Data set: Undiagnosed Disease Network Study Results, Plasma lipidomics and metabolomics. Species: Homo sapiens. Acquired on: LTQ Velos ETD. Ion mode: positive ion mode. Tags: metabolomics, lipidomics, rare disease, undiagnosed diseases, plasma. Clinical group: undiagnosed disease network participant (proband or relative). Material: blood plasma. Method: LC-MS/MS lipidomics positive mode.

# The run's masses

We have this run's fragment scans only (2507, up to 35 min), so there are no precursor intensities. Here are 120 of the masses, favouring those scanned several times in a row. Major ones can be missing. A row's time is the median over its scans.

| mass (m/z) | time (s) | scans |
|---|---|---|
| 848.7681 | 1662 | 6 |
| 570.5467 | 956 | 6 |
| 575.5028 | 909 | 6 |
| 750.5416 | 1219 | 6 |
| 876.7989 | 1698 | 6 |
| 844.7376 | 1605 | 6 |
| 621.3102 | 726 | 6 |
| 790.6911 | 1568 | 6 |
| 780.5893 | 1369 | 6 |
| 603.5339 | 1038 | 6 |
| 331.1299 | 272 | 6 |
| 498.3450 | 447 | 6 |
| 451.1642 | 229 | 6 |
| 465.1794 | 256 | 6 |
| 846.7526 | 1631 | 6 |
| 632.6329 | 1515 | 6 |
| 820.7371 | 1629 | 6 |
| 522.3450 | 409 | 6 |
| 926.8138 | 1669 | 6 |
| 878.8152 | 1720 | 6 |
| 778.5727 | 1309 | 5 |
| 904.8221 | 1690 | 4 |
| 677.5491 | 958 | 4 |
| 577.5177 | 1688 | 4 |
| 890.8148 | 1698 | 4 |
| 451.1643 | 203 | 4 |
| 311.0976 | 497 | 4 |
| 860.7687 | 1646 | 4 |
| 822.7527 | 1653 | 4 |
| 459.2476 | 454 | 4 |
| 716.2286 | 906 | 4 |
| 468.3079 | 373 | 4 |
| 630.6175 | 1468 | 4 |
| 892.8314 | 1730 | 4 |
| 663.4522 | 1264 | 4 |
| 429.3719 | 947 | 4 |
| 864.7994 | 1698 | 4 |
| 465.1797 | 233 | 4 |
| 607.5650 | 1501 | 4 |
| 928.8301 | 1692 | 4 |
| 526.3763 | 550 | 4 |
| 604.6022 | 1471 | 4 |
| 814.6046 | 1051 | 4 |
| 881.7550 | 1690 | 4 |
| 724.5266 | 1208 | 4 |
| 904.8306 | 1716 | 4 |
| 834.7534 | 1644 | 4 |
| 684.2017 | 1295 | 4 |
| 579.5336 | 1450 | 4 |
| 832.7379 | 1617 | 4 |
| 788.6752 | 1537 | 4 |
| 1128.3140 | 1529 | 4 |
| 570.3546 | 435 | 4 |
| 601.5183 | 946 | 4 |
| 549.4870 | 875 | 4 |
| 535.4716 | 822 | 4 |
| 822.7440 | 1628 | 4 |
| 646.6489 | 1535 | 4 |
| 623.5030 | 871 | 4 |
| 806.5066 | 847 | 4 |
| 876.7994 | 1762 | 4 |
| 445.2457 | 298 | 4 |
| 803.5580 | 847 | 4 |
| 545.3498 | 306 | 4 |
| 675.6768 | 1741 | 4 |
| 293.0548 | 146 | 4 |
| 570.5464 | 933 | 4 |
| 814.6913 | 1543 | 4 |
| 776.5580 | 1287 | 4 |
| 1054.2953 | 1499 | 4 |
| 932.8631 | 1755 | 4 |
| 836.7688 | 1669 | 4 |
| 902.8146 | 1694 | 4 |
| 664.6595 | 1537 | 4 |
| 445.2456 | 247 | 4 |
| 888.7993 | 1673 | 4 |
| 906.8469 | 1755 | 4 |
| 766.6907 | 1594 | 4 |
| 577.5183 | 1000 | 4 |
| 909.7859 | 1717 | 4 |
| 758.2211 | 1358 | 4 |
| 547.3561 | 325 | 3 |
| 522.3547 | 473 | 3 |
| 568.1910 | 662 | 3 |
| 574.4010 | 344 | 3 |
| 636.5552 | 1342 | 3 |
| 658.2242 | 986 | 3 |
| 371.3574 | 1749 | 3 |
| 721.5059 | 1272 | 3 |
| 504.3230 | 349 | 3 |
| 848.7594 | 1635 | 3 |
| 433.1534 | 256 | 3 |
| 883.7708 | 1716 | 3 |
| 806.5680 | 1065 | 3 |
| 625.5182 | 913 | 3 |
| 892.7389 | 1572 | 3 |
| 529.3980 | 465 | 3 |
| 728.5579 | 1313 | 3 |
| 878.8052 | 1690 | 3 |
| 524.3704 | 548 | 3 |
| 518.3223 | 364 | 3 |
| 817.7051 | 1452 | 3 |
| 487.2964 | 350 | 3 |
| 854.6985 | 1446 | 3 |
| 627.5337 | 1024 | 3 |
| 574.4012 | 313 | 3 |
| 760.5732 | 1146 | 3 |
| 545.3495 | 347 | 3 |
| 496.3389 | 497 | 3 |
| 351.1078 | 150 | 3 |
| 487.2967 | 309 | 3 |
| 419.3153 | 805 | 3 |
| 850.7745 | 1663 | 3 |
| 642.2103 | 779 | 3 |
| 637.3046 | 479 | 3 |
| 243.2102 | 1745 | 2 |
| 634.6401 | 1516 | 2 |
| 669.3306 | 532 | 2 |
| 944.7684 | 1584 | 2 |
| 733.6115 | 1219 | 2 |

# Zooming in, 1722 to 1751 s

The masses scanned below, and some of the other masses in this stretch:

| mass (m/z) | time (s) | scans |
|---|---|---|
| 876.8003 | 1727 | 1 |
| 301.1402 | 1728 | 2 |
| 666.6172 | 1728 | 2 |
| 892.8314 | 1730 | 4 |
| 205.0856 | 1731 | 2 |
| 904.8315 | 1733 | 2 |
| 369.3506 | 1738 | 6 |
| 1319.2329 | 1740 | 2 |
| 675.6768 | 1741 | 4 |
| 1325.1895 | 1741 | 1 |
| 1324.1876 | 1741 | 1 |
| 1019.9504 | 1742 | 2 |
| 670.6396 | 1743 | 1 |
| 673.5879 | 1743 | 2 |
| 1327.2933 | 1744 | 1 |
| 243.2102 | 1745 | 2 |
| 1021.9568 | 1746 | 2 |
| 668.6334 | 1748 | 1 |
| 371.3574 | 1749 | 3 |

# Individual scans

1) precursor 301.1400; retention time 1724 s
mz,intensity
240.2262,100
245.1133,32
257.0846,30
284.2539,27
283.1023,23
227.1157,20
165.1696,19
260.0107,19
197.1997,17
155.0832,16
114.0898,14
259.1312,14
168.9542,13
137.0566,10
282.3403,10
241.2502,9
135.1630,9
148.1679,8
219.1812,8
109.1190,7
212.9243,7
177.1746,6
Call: Ion formula probably C16H22NaO4+. This scan alone may not settle the call.

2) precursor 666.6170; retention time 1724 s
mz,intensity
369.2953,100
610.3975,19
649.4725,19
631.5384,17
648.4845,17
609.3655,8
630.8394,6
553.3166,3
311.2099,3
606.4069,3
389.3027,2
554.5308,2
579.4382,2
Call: Ion formula probably C45H80NO2+. This scan alone may not settle the call. Some main peaks are unassigned, so the spectrum may be mixed.

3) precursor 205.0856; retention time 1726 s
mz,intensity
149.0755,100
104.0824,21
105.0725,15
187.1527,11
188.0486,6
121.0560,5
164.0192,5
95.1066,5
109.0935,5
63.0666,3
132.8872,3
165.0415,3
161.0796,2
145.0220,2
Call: The ion is C12H13O3+. This scan alone may not settle the call. Some main peaks are unassigned, so the spectrum may be mixed.

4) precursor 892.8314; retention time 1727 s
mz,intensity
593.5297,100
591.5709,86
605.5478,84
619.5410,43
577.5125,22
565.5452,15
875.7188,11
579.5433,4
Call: The ion is C56H110NO6+.

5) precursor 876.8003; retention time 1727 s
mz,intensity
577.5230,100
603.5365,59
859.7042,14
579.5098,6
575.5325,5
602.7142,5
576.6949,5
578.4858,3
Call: The ion is C55H106NO6+.

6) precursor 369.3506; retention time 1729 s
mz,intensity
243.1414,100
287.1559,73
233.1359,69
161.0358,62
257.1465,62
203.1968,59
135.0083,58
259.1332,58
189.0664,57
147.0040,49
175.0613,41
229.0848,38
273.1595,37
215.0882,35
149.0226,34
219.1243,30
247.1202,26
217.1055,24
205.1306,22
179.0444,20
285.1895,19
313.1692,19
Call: The ion is C27H45+. This scan alone may not settle the call. Some main peaks are unassigned, so the spectrum may be mixed.

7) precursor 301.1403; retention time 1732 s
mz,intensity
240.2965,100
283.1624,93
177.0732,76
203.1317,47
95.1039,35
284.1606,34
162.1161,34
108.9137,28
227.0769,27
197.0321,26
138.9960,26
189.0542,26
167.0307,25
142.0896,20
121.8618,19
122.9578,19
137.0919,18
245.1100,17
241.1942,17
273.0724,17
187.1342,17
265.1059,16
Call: Ion formula probably C16H22NaO4+.

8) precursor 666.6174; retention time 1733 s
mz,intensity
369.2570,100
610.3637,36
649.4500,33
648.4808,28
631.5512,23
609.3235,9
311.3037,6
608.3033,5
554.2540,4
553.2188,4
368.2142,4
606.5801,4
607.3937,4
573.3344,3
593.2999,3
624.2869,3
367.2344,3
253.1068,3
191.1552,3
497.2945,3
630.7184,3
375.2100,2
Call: Ion formula probably C45H80NO2+. This scan alone may not settle the call. Some main peaks are unassigned, so the spectrum may be mixed.

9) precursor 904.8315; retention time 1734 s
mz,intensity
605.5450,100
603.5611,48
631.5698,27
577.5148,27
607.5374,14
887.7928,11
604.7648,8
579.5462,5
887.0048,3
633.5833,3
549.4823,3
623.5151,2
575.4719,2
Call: Ion formula probably C57H110NO6+. This scan alone may not settle the call.

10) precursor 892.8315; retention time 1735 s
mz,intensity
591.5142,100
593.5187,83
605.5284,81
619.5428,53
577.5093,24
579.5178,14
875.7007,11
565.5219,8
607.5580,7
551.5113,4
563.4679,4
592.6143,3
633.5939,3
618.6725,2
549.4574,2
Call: The ion is C56H110NO6+. This scan alone may not settle the call. Some main peaks are unassigned, so the spectrum may be mixed.

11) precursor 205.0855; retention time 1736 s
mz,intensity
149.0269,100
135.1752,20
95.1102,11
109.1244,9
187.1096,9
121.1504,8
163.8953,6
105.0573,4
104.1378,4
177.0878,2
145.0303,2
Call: Ion formula probably C12H13O3+. This scan alone may not settle the call. Some main peaks are unassigned, so the spectrum may be mixed.

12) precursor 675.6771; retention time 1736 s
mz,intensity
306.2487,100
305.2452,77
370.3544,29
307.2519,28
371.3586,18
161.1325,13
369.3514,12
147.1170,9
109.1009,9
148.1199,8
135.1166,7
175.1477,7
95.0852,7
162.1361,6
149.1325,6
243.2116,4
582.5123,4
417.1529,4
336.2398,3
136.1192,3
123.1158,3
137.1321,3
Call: Small ions: 161.1325 C12H17+, 149.1325 C11H17+, 147.1170 C11H15+, 135.1166 C10H15+, 109.1009 C8H13+, 95.0852 C7H11+. No formula scored well. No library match.

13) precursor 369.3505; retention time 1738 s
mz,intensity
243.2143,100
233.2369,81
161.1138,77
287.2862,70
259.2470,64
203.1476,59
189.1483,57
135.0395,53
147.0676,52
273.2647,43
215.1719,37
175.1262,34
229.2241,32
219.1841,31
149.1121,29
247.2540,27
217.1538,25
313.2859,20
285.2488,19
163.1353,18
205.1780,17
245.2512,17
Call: Ion formula probably C27H45+. This scan alone may not settle the call. Some main peaks are unassigned, so the spectrum may be mixed.

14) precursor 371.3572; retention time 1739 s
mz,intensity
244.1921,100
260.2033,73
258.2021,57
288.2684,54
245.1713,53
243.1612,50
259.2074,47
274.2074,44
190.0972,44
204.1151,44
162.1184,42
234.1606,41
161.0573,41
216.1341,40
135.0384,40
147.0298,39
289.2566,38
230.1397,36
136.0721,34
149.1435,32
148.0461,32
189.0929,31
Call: Ion formula probably C27H45+. What was isolated is the M+2 isotope of that ion.

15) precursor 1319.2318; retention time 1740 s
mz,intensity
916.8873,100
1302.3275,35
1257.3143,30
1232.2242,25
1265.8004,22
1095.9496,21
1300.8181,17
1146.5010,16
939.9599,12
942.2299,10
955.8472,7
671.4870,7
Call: The ion is C90H160NO4+. This ion alone may not settle the call.

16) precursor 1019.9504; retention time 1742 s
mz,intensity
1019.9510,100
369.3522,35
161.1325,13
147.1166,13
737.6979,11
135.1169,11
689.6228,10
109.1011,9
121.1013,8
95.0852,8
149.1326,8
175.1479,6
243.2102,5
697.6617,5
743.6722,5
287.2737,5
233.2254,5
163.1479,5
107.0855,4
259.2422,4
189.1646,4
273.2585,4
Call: Likely formula C72H122O2 ([M+H]+, ion C72H123O2+). This scan alone may not settle the call. Confidence 0.71.
Assigned peaks: 1019.9510 precursor; 743.6722 C52H87O2+; 737.6979 C54H89+; 689.6228 C48H81O2+; 369.3522 C27H45+; 287.2737 C21H35+; 273.2585 C20H33+; 259.2422 C19H31+; 243.2102 C18H27+; 233.2254 C17H29+; 189.1646 C14H21+; 175.1479 C13H19+; 163.1479 C12H19+; 161.1325 C12H17+; 149.1326 C11H17+; 147.1166 C11H15+; 135.1169 C10H15+; 121.1013 C9H13+; 109.1011 C8H13+; 107.0855 C8H11+; 95.0852 C7H11+
Candidates for C72H122O2 [M+H]+, with the chance of each: CC(C)CCCC(C)C1CCC2C3CC=C4CC(CCCCCCCCC=CCCCCCCCC(=O)OC5CCC6(C)C(=CCC7C6CCC6(C)C(C(C)CCCC(C)C)CCC76)C5)CCC4(C)C3CCC12C (25%); other (75%)

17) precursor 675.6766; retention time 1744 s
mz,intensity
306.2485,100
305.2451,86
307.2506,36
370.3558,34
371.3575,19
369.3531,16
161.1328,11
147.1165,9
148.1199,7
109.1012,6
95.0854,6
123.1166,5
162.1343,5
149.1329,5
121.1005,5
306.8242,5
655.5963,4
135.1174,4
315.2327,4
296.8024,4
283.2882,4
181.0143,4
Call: Small ions: 161.1328 C12H17+, 149.1329 C11H17+, 147.1165 C11H15+, 123.1166 C9H15+, 109.1012 C8H13+, 95.0854 C7H11+. No formula scored well. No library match.

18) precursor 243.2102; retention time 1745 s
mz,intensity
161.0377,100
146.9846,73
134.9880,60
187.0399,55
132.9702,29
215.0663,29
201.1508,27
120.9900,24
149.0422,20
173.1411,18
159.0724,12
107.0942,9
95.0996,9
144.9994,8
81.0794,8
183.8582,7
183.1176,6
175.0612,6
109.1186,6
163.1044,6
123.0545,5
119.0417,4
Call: The ion is C18H27+. This scan alone may not settle the call. Some main peaks are unassigned, so the spectrum may be mixed.

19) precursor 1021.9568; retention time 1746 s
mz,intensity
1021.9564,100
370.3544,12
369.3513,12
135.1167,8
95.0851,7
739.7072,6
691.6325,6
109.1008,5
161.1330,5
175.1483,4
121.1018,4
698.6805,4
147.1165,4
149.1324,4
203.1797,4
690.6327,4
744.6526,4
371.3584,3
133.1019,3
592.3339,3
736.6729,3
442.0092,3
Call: Ion formula probably C72H123O2+. What was isolated is the M+2 isotope of that ion.

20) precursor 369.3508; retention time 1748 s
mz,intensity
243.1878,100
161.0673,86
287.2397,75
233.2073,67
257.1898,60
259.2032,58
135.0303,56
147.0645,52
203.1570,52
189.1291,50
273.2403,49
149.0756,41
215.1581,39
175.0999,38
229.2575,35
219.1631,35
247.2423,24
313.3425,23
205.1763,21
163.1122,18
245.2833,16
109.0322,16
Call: The ion is C27H45+. This scan alone may not settle the call. Some main peaks are unassigned, so the spectrum may be mixed.

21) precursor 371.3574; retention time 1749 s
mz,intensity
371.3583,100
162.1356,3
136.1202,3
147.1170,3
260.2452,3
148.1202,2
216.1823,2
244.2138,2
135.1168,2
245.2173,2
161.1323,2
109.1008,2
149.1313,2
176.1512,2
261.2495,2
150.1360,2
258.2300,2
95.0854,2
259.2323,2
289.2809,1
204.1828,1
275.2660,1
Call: Small ions: 161.1323 C12H17+, 147.1170 C11H15+, 135.1168 C10H15+, 109.1008 C8H13+, 95.0854 C7H11+. No formula scored well. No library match.

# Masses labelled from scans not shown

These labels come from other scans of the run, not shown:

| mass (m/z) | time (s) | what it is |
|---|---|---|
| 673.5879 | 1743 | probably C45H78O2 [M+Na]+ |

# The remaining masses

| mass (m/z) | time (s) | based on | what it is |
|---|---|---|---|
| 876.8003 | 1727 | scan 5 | probably C55H106NO6+ |
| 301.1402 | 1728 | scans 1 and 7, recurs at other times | tentatively C16H22NaO4+ (perhaps background, or a peak's tail) |
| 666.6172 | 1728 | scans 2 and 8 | tentatively C45H80NO2+ (the spectrum may be mixed) |
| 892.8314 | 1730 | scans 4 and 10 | probably C56H110NO6+ |
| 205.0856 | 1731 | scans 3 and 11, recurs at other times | probably C12H13O3+ (the spectrum may be mixed) (perhaps background, or a peak's tail) |
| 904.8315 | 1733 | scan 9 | tentatively C57H110NO6+ |
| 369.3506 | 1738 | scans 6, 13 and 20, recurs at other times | probably C27H45+ (the spectrum may be mixed) (perhaps background, or a peak's tail) |
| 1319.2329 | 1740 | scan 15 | probably C90H160NO4+ |
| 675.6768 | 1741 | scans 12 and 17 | unassigned |
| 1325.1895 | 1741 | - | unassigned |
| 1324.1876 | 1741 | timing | probably [2M+Na]+ of the molecule that gives 673.5879 (C45H78O2) |
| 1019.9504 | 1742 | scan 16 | probably C72H122O2 [M+H]+ |
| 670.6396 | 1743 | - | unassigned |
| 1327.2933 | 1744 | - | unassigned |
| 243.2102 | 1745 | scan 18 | probably C18H27+ (the spectrum may be mixed) |
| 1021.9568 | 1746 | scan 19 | perhaps an isotope peak of C72H123O2+ |
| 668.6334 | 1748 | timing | probably [M+NH4]+ of the molecule that gives 673.5879 (C45H78O2) |
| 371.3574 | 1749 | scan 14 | perhaps an isotope peak of C27H45+ |

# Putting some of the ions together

- At 1743 s, 3 masses probably come from one molecule, C45H78O2: 673.5879 [M+Na]+, 668.6334 [M+NH4]+ and 1324.1876 [2M+Na]+.